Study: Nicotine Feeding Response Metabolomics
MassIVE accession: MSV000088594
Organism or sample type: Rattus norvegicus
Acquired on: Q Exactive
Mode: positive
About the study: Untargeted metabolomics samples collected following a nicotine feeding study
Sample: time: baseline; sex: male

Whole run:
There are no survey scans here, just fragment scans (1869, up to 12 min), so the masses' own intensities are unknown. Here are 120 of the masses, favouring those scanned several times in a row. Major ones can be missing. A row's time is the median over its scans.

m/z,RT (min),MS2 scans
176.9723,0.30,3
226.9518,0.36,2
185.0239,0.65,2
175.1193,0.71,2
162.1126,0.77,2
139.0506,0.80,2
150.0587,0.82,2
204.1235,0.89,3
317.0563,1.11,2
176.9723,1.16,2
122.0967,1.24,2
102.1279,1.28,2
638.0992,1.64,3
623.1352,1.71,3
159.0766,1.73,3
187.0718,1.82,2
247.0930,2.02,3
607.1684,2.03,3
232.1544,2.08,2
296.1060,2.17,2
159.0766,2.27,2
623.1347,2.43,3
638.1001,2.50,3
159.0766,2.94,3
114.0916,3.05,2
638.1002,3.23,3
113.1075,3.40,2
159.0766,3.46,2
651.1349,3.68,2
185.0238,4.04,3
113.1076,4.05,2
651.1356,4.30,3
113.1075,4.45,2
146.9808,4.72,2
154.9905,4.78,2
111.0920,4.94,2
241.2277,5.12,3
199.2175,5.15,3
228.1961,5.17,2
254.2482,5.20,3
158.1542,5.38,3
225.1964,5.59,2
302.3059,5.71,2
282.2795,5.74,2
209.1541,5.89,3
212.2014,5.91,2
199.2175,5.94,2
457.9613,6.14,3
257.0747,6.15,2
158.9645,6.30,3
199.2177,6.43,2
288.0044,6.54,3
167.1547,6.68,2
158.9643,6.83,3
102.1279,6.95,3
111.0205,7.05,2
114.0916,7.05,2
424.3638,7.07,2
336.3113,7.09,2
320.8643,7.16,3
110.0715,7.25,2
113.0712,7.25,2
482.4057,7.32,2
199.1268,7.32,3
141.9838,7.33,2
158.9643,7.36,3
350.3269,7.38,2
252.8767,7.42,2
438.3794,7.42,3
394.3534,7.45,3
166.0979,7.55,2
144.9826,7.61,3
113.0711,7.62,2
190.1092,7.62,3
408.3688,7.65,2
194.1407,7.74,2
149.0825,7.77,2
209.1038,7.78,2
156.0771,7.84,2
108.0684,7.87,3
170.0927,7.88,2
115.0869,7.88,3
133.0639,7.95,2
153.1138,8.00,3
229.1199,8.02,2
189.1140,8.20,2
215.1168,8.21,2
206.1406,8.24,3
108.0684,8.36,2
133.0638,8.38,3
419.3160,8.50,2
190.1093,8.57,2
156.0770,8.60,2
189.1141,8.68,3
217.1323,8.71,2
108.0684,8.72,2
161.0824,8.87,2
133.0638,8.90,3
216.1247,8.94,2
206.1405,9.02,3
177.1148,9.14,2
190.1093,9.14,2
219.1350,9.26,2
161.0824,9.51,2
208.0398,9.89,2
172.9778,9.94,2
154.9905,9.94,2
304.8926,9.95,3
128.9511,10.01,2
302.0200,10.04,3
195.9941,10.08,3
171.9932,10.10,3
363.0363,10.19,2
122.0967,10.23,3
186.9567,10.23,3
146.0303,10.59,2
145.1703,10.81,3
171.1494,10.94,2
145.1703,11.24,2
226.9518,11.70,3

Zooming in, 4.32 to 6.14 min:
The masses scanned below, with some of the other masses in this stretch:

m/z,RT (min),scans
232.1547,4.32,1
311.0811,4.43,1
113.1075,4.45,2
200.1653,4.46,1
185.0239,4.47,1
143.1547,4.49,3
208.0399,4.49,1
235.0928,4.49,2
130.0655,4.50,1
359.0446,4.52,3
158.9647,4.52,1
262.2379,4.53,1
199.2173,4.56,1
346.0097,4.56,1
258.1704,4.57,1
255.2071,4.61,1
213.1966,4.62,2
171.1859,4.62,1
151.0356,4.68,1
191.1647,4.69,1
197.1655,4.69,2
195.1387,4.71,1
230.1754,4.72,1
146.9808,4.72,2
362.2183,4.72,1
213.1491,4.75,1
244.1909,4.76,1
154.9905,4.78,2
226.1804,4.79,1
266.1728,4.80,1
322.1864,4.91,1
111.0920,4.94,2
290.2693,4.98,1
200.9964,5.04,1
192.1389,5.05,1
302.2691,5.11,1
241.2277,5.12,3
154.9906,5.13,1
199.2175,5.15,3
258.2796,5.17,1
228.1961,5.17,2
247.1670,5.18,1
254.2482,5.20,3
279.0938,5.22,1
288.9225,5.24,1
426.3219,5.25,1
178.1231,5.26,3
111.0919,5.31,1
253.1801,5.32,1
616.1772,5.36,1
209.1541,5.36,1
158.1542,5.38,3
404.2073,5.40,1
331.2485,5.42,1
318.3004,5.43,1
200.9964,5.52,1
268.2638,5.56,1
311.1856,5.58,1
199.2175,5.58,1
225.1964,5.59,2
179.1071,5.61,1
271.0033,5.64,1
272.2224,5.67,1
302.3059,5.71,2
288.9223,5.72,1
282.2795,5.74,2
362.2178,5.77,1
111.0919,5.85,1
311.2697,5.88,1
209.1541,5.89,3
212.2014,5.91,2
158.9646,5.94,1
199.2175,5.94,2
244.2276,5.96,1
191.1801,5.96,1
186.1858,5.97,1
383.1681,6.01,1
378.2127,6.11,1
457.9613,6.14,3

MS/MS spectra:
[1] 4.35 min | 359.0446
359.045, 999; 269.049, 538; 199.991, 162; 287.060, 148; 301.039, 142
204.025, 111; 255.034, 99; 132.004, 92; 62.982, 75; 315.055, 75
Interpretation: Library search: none. Candidate ion formulas, none certain: C9H12N4NaO10+, score 0.28. Neutral losses: CO2 to 315.055.

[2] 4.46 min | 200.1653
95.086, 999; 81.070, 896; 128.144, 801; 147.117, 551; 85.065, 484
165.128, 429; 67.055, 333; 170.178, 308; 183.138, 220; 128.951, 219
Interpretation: Ion formula probably C11H22NO2+. A better scan would help confirm this.
Fragment ions: 67.055: C5H7+; 81.070: C6H9+; 85.065: C5H9O+; 95.086: C7H11+; 147.117: C11H15+; 165.128: C11H17O+; 183.138: C11H19O2+

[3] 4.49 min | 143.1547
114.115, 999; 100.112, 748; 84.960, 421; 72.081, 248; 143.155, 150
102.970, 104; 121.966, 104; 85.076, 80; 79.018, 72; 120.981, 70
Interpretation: C8H19N2+; most likely C8H18N2 as [M+H]+. No structure assigned.
Fragment ions: 72.081: C4H10N+; 85.076: C4H9N2+; 100.112: C6H14N+; 143.155: C8H19N2+ precursor

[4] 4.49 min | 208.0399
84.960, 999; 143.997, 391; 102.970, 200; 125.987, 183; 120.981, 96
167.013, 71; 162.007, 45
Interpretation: Reads as calcium adduct ion (CaC7H10N3O2+).

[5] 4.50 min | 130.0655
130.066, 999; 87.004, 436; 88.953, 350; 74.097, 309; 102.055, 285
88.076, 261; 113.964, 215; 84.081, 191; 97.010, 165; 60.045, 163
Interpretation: Ion formula probably C9H8N+. Possibly formed in the source. Some main peaks are unassigned, so the spectrum may be mixed.

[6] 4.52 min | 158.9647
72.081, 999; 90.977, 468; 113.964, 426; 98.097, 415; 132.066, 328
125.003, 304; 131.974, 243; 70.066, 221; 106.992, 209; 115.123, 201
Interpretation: Likely salt cluster ion. A better scan would help confirm this.

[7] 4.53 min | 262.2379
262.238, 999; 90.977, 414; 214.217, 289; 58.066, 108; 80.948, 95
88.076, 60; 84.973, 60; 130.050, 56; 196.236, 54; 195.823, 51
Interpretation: Ion formula C14H32NO3+; adduct and structure open. A better scan would help confirm this.

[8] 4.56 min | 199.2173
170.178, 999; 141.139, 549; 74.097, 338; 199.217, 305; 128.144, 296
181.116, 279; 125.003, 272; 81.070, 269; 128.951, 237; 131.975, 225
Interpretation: Ion formula probably C12H27N2+. A better scan would help confirm this.
Fragment ions: 74.097: C4H12N+; 81.070: C6H9+; 128.144: C8H18N+; 141.139: C8H17N2+; 199.217: C12H27N2+ precursor

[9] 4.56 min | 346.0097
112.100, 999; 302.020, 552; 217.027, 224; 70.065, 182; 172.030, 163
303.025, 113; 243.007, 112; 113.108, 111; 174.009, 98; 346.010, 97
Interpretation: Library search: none. Formula: undetermined. Neutral losses: CO2 to 302.020. Fragments with one fitting formula: 113.108 C6H13N2+, 70.065 C4H8N+.

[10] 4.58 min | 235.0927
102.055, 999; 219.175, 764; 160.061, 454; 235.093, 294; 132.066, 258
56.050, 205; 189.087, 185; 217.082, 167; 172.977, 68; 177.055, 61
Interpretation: Tentatively Ethylenediaminetriacetic acid, O=C(O)CNCCN(CC(=O)O)CC(=O)O or a related isomer (C8H14N2O6, [M+H]+).
Fragment ions: 56.050: C3H6N+; 102.055: C4H8NO2+; 132.066: C5H10NO3+; 160.061: C6H10NO4+; 189.087: C7H13N2O4+; 217.082: C8H13N2O5+; 235.093: C8H15N2O6+ precursor
Possible structures for C8H14N2O6 [M+H]+ (probability): Ethylenediaminetriacetic acid, O=C(O)CNCCN(CC(=O)O)CC(=O)O 0.48; other 0.52

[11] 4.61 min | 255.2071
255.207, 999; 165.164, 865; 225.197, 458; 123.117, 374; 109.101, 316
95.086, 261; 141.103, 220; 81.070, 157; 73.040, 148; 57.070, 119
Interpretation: Ion formula probably C14H27N2O2+.
Fragment ions: 57.070: C4H9+; 73.040: C2H5N2O+; 81.070: C6H9+; 95.086: C7H11+; 109.101: C8H13+; 123.117: C9H15+; 141.103: C7H13N2O+; 165.164: C12H21+; 225.197: C13H25N2O+; 255.207: C14H27N2O2+ precursor

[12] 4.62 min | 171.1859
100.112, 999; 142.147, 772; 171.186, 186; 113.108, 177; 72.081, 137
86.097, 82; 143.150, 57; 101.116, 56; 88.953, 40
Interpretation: C10H23N2+; most likely C10H22N2 as [M+H]+. No structure assigned.
Fragment ions: 72.081: C4H10N+; 86.097: C5H12N+; 100.112: C6H14N+; 113.108: C6H13N2+; 171.186: C10H23N2+ precursor
Possible structures for C10H22N2 [M+H]+ (probability): N,N,N',N'-tetraethylethene-1,2-diamine, CCN(C=CN(CC)CC)CC 0.15; other 0.85

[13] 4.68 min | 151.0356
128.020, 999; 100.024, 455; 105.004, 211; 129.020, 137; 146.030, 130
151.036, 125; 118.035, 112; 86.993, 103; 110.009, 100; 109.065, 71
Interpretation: Reads as magnesium adduct ion (MgC5H7N2O2+).

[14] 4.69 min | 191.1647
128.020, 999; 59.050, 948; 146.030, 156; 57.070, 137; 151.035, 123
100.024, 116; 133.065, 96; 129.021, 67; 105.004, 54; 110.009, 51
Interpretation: C10H23O3+; most likely C10H22O3 as [M+H]+. No structure assigned. Some main peaks are unassigned, so the spectrum may be mixed.

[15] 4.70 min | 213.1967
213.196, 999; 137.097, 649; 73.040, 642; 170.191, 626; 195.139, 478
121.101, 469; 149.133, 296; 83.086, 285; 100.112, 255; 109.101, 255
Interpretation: C12H25N2O+; most likely C12H24N2O as [M+H]+. No structure assigned.
Fragment ions: 73.040: C2H5N2O+; 83.086: C6H11+; 100.112: C6H14N+; 109.101: C8H13+; 121.101: C9H13+; 149.133: C11H17+; 170.191: C11H24N+; 213.196: C12H25N2O+ precursor

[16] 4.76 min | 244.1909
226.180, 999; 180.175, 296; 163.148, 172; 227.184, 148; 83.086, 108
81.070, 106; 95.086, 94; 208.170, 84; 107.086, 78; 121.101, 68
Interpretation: C13H26NO3+; most likely C13H25NO3 as [M+H]+. No structure assigned.
Fragment ions: 81.070: C6H9+; 83.086: C6H11+; 95.086: C7H11+; 107.086: C8H11+; 121.101: C9H13+; 163.148: C12H19+; 180.175: C12H22N+; 208.170: C13H22NO+; 226.180: C13H24NO2+
Possible structures for C13H25NO3 [M+H]+ (probability): 13-amino-13-oxotridecanoic acid, NC(=O)CCCCCCCCCCCC(=O)O (in silico) 0.21; other 0.79

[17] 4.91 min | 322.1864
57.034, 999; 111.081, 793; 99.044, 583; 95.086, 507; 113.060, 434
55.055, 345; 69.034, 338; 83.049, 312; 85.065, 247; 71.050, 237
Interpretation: C14H28NO7+; most likely C14H24O7 as [M+NH4]+. No structure assigned.
Fragment ions: 55.055: C4H7+; 57.034: C3H5O+; 69.034: C4H5O+; 71.050: C4H7O+; 83.049: C5H7O+; 85.065: C5H9O+; 95.086: C7H11+; 99.044: C5H7O2+; 111.081: C7H11O+; 113.060: C6H9O2+
Possible structures for C14H24O7 [M+NH4]+ (probability): OCC(COCC1CO1)(COCC1CO1)COCC1CO1 0.07; 1,2,4-tris(oxiran-2-ylmethoxy)pentan-3-ol, CC(OCC1CO1)C(O)C(COCC1CO1)OCC1CO1 0.03; other 0.90

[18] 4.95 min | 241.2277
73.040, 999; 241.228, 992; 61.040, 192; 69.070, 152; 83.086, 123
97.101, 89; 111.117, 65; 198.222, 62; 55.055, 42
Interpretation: C14H29N2O+; most likely C14H28N2O as [M+H]+. No structure assigned.
Fragment ions: 55.055: C4H7+; 69.070: C5H9+; 73.040: C2H5N2O+; 83.086: C6H11+; 97.101: C7H13+; 111.117: C8H15+; 198.222: C13H28N+; 241.228: C14H29N2O+ precursor
Possible structures for C14H28N2O [M+H]+ (probability): 4-undecylimidazolidin-2-one, CCCCCCCCCCCC1CNC(=O)N1 0.08; 5,5-dipentyl-1,3-diazinan-2-one, CCCCCC1(CCCCC)CNC(=O)NC1 0.07; 4,5,6-tri(propan-2-yl)-1,3-diazepan-2-one, CC(C)C1CNC(=O)NC(C(C)C)C1C(C)C 0.04; CCCCCC1(CCCCC)CCNC(=O)N1 (in silico) 0.03; other 0.78

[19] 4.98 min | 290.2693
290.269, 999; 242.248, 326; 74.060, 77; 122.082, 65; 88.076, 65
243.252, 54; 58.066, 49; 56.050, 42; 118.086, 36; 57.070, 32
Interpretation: C16H36NO3+; most likely C16H35NO3 as [M+H]+. No structure assigned. Class: Organonitrogen compounds.
Fragment ions: 56.050: C3H6N+; 57.070: C4H9+; 58.066: C3H8N+; 74.060: C3H8NO+; 88.076: C4H10NO+; 118.086: C5H12NO2+; 122.082: C4H12NO3+; 242.248: C15H32NO+; 290.269: C16H36NO3+ precursor
Possible structures for C16H35NO3 [M+H]+ (probability): N,N-bis(2-hydroxyethyl)dodecan-1-amine oxide, CCCCCCCCCCCC[N+]([O-])(CCO)CCO 0.49; other 0.51

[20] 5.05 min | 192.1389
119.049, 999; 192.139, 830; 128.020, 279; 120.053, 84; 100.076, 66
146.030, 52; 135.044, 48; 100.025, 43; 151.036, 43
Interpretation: Ion formula C12H18NO+; adduct and structure open.
Fragment ions: 100.076: C5H10NO+; 119.049: C8H7O+; 192.139: C12H18NO+ precursor

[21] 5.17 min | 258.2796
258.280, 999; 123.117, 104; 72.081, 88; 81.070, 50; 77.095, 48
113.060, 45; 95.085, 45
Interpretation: Ion formula C16H36NO+; adduct and structure open.
Fragment ions: 72.081: C4H10N+; 81.070: C6H9+; 95.085: C7H11+; 123.117: C9H15+; 258.280: C16H36NO+ precursor

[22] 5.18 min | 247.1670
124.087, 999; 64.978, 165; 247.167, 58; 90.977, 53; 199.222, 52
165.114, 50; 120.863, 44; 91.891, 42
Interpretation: Ion formula C12H19N6+; adduct and structure open.
Fragment ions: 124.087: C6H10N3+; 165.114: C8H13N4+; 247.167: C12H19N6+ precursor

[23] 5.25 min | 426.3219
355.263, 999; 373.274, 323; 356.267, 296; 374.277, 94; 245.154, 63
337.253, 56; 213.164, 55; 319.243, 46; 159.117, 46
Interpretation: Level 2: cholic acid | C24H40O5 | [M+NH4]+ | CC(CCC(=O)O)C1CCC2C3C(O)CC4CC(O)CCC4(C)C3CC(O)C12C.
Fragment ions: 159.117: C12H15+; 213.164: C16H21+; 337.253: C24H33O+; 355.263: C24H35O2+; 373.274: C24H37O3+

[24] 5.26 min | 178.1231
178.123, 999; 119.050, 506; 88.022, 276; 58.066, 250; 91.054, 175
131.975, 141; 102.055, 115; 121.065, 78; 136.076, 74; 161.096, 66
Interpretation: Ion formula C11H16NO+; adduct and structure open.
Fragment ions: 58.066: C3H8N+; 91.054: C7H7+; 119.050: C8H7O+; 121.065: C8H9O+; 136.076: C8H10NO+; 161.096: C11H13O+; 178.123: C11H16NO+ precursor
Possible structures for C11H16NO [M]+ (probability): (2-formylphenyl)methyl-trimethylazanium, C[N+](C)(C)Cc1ccccc1C=O 0.19; [(E)-2-(4-hydroxyphenyl)ethenyl]-trimethylazanium, C[N+](C)(C)C=Cc1ccc(O)cc1 0.09; (3-formylphenyl)methyl-trimethylazanium, C[N+](C)(C)Cc1cccc(C=O)c1 0.05; trimethyl(phenacyl)azanium, C[N+](C)(C)CC(=O)c1ccccc1 0.04; other 0.63

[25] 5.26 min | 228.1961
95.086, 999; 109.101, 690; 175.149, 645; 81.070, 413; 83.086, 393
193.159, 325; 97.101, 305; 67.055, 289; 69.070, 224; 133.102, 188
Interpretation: Ion formula C13H26NO2+; adduct and structure open. Class: Fatty Acyls.
Fragment ions: 67.055: C5H7+; 69.070: C5H9+; 81.070: C6H9+; 83.086: C6H11+; 95.086: C7H11+; 97.101: C7H13+; 109.101: C8H13+; 133.102: C10H13+; 175.149: C13H19+; 193.159: C13H21O+

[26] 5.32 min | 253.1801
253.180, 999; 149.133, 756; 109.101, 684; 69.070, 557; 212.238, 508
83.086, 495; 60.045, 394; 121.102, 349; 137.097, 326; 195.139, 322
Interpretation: Ion formula C15H25O3+; adduct and structure open.
Fragment ions: 69.070: C5H9+; 83.086: C6H11+; 109.101: C8H13+; 121.102: C9H13+; 137.097: C9H13O+; 149.133: C11H17+; 195.139: C12H19O2+; 253.180: C15H25O3+ precursor

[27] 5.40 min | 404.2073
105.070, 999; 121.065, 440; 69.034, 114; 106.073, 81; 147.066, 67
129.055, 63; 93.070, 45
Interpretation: C22H30NO6+; most likely C22H26O6 as [M+NH4]+. No structure assigned.
Fragment ions: 69.034: C4H5O+; 93.070: C7H9+; 105.070: C8H9+; 121.065: C8H9O+; 129.055: C6H9O3+; 147.066: C6H11O4+
Possible structures for C22H26O6 [M+NH4]+ (probability): Cc1ccc(C2OC3COC(c4ccc(C)cc4)OC3C(C(O)CO)O2)cc1 0.47; Cc1ccc(C2OCC(C(O)C(O)C3COC(c4ccc(C)cc4)O3)O2)cc1 0.09; Cc1ccccc1C1OC2COC(c3ccccc3C)OC2C(C(O)CO)O1 0.04; Cc1ccc(C2OCC(C3OC(c4ccc(C)cc4)OC3C(O)CO)O2)cc1 0.03; other 0.37

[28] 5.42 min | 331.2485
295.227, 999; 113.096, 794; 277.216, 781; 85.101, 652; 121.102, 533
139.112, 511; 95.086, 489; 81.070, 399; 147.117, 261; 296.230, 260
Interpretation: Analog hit: FA 18:1;O2 | [M+H]+ | delta +15.9949 | +O. 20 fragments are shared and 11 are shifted. Likely C18H34O5, observed as [M+H]+. The link is tentative.
Fragment ions: 81.070: C6H9+; 85.101: C6H13+; 95.086: C7H11+; 113.096: C7H13O+; 121.102: C9H13+; 139.112: C9H15O+; 147.117: C11H15+; 277.216: C18H29O2+; 295.227: C18H31O3+

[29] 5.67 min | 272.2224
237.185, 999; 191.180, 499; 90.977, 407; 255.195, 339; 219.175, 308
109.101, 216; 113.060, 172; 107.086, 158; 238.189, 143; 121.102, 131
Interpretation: C15H30NO3+; most likely C15H26O3 as [M+NH4]+. No structure assigned.
Fragment ions: 107.086: C8H11+; 109.101: C8H13+; 113.060: C6H9O2+; 121.102: C9H13+; 191.180: C14H23+; 219.175: C15H23O+; 237.185: C15H25O2+; 255.195: C15H27O3+

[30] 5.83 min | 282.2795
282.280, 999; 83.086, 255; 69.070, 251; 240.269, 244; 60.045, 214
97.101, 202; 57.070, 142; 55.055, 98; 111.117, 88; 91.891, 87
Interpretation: Ion formula C18H36NO+; adduct and structure open.
Fragment ions: 55.055: C4H7+; 57.070: C4H9+; 60.045: C2H6NO+; 69.070: C5H9+; 83.086: C6H11+; 97.101: C7H13+; 111.117: C8H15+; 240.269: C16H34N+; 282.280: C18H36NO+ precursor
Possible structures (probability): N-[(E)-hexadec-2-enyl]acetamide, CCCCCCCCCCCCCC=CCNC(C)=O as [M+H]+ 0.38; N-[(2S,3R)-3-hydroxyhexadecan-2-yl]acetamide, CCCCCCCCCCCCCC(O)C(C)NC(C)=O as [M+H-H2O]+ 0.08; other 0.54

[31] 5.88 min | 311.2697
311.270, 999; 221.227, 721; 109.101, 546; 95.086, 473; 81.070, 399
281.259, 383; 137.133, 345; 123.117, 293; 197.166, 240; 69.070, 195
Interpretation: Ion formula C18H35N2O2+; adduct and structure open.
Fragment ions: 69.070: C5H9+; 81.070: C6H9+; 95.086: C7H11+; 109.101: C8H13+; 123.117: C9H15+; 137.133: C10H17+; 197.166: C11H21N2O+; 221.227: C16H29+; 281.259: C17H33N2O+; 311.270: C18H35N2O2+ precursor

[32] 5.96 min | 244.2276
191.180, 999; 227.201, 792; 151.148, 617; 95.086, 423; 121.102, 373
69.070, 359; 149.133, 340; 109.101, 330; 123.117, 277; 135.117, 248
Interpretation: Ion formula C14H30NO2+; adduct and structure open.
Fragment ions: 69.070: C5H9+; 95.086: C7H11+; 109.101: C8H13+; 121.102: C9H13+; 123.117: C9H15+; 149.133: C11H17+; 151.148: C11H19+; 191.180: C14H23+; 227.201: C14H27O2+

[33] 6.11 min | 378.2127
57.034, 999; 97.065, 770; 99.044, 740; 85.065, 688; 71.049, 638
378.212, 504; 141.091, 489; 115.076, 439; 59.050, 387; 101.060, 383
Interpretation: Ion formula C17H32NO8+; adduct and structure open.
Fragment ions: 57.034: C3H5O+; 59.050: C3H7O+; 71.049: C4H7O+; 85.065: C5H9O+; 97.065: C6H9O+; 99.044: C5H7O2+; 101.060: C5H9O2+; 115.076: C6H11O2+; 141.091: C8H13O2+; 378.212: C17H32NO8+ precursor
Possible structures for C17H28O8 [M+NH4]+ (probability): C(OCC(COCC1CO1)(COCC1CO1)COCC1CO1)C1CO1 0.23; other 0.77

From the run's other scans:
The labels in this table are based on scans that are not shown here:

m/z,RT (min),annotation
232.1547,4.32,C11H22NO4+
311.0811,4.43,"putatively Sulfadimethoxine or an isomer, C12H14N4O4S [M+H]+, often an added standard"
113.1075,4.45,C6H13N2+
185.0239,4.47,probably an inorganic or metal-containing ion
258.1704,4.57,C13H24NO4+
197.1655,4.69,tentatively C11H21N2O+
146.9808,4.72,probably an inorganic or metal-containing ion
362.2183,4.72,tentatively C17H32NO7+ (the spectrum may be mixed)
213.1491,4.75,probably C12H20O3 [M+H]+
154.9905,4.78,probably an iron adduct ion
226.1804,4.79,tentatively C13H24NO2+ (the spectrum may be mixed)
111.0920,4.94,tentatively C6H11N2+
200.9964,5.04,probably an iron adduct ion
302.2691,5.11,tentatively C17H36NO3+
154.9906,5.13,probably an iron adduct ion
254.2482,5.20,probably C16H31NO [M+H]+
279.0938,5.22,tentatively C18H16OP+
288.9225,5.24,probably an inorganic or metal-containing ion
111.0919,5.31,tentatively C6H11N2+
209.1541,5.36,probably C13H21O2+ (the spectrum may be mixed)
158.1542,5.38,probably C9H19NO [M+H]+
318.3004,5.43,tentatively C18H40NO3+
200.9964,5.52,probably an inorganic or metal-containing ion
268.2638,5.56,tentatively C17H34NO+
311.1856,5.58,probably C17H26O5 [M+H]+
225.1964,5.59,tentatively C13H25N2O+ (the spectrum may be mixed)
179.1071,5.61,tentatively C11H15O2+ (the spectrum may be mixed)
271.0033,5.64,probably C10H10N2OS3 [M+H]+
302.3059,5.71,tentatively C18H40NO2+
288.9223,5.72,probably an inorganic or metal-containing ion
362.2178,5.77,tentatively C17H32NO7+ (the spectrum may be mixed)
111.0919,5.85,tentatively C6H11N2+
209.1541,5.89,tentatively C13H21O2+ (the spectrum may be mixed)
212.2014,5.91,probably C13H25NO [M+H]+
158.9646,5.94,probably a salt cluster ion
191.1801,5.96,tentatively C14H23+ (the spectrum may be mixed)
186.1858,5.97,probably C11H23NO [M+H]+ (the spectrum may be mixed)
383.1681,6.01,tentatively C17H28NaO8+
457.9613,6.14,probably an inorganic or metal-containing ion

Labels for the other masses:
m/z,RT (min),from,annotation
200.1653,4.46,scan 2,tentatively C11H22NO2+
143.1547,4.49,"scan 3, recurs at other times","probably C8H18N2 [M+H]+ (perhaps background, or a peak's tail)"
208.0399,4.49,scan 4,probably a calcium adduct ion
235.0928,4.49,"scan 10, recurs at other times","tentatively Ethylenediaminetriacetic acid or an isomer, C8H14N2O6 [M+H]+ (perhaps background, or a peak's tail)"
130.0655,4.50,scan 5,tentatively C9H8N+ (the spectrum may be mixed)
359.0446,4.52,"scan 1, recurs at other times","no label (perhaps background, or a peak's tail)"
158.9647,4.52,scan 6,probably a salt cluster ion
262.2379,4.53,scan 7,probably C14H32NO3+
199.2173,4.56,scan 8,tentatively C12H27N2+
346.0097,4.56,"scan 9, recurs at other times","no label (perhaps background, or a peak's tail)"
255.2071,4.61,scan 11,tentatively C14H27N2O2+
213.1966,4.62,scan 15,probably C12H24N2O [M+H]+
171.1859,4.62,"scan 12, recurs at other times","probably C10H22N2 [M+H]+ (perhaps background, or a peak's tail)"
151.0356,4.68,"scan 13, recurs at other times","probably a magnesium adduct ion (perhaps background, or a peak's tail)"
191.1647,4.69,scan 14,probably C10H22O3 [M+H]+ (the spectrum may be mixed)
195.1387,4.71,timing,probably [M+H-H2O]+ of the molecule that gives 213.1491 (C12H20O3)
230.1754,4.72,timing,probably [M+NH4]+ of the molecule that gives 213.1491 (C12H20O3)
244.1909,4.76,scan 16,probably C13H25NO3 [M+H]+
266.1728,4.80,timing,probably [M+Na]+ of the molecule that gives 244.1909 (C13H25NO3)
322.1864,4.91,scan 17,probably C14H24O7 [M+NH4]+
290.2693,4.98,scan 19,probably C16H35NO3 [M+H]+
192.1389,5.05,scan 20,C12H18NO+
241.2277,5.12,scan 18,probably C14H28N2O [M+H]+
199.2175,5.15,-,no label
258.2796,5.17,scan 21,C16H36NO+
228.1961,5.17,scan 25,C13H26NO2+
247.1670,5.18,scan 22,C12H19N6+
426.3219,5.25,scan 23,"putatively cholic acid, C24H40O5 [M+NH4]+"
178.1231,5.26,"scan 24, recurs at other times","C11H16NO+ (perhaps background, or a peak's tail)"
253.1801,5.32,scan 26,C15H25O3+
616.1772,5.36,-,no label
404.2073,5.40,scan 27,probably C22H26O6 [M+NH4]+
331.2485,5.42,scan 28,probably C18H34O5 [M+H]+
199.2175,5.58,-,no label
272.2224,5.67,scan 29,probably C15H26O3 [M+NH4]+
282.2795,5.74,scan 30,C18H36NO+
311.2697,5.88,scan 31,C18H35N2O2+
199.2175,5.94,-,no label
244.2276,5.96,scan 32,C14H30NO2+
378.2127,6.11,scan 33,C17H32NO8+

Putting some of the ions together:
- At 4.75 min, 3 masses probably come from one molecule, C12H20O3: 213.1491 [M+H]+, 230.1754 [M+NH4]+ and 195.1387 [M+H-H2O]+.
- At 4.76 min, 2 masses probably come from one molecule, C13H25NO3: 244.1909 [M+H]+ and 266.1728 [M+Na]+.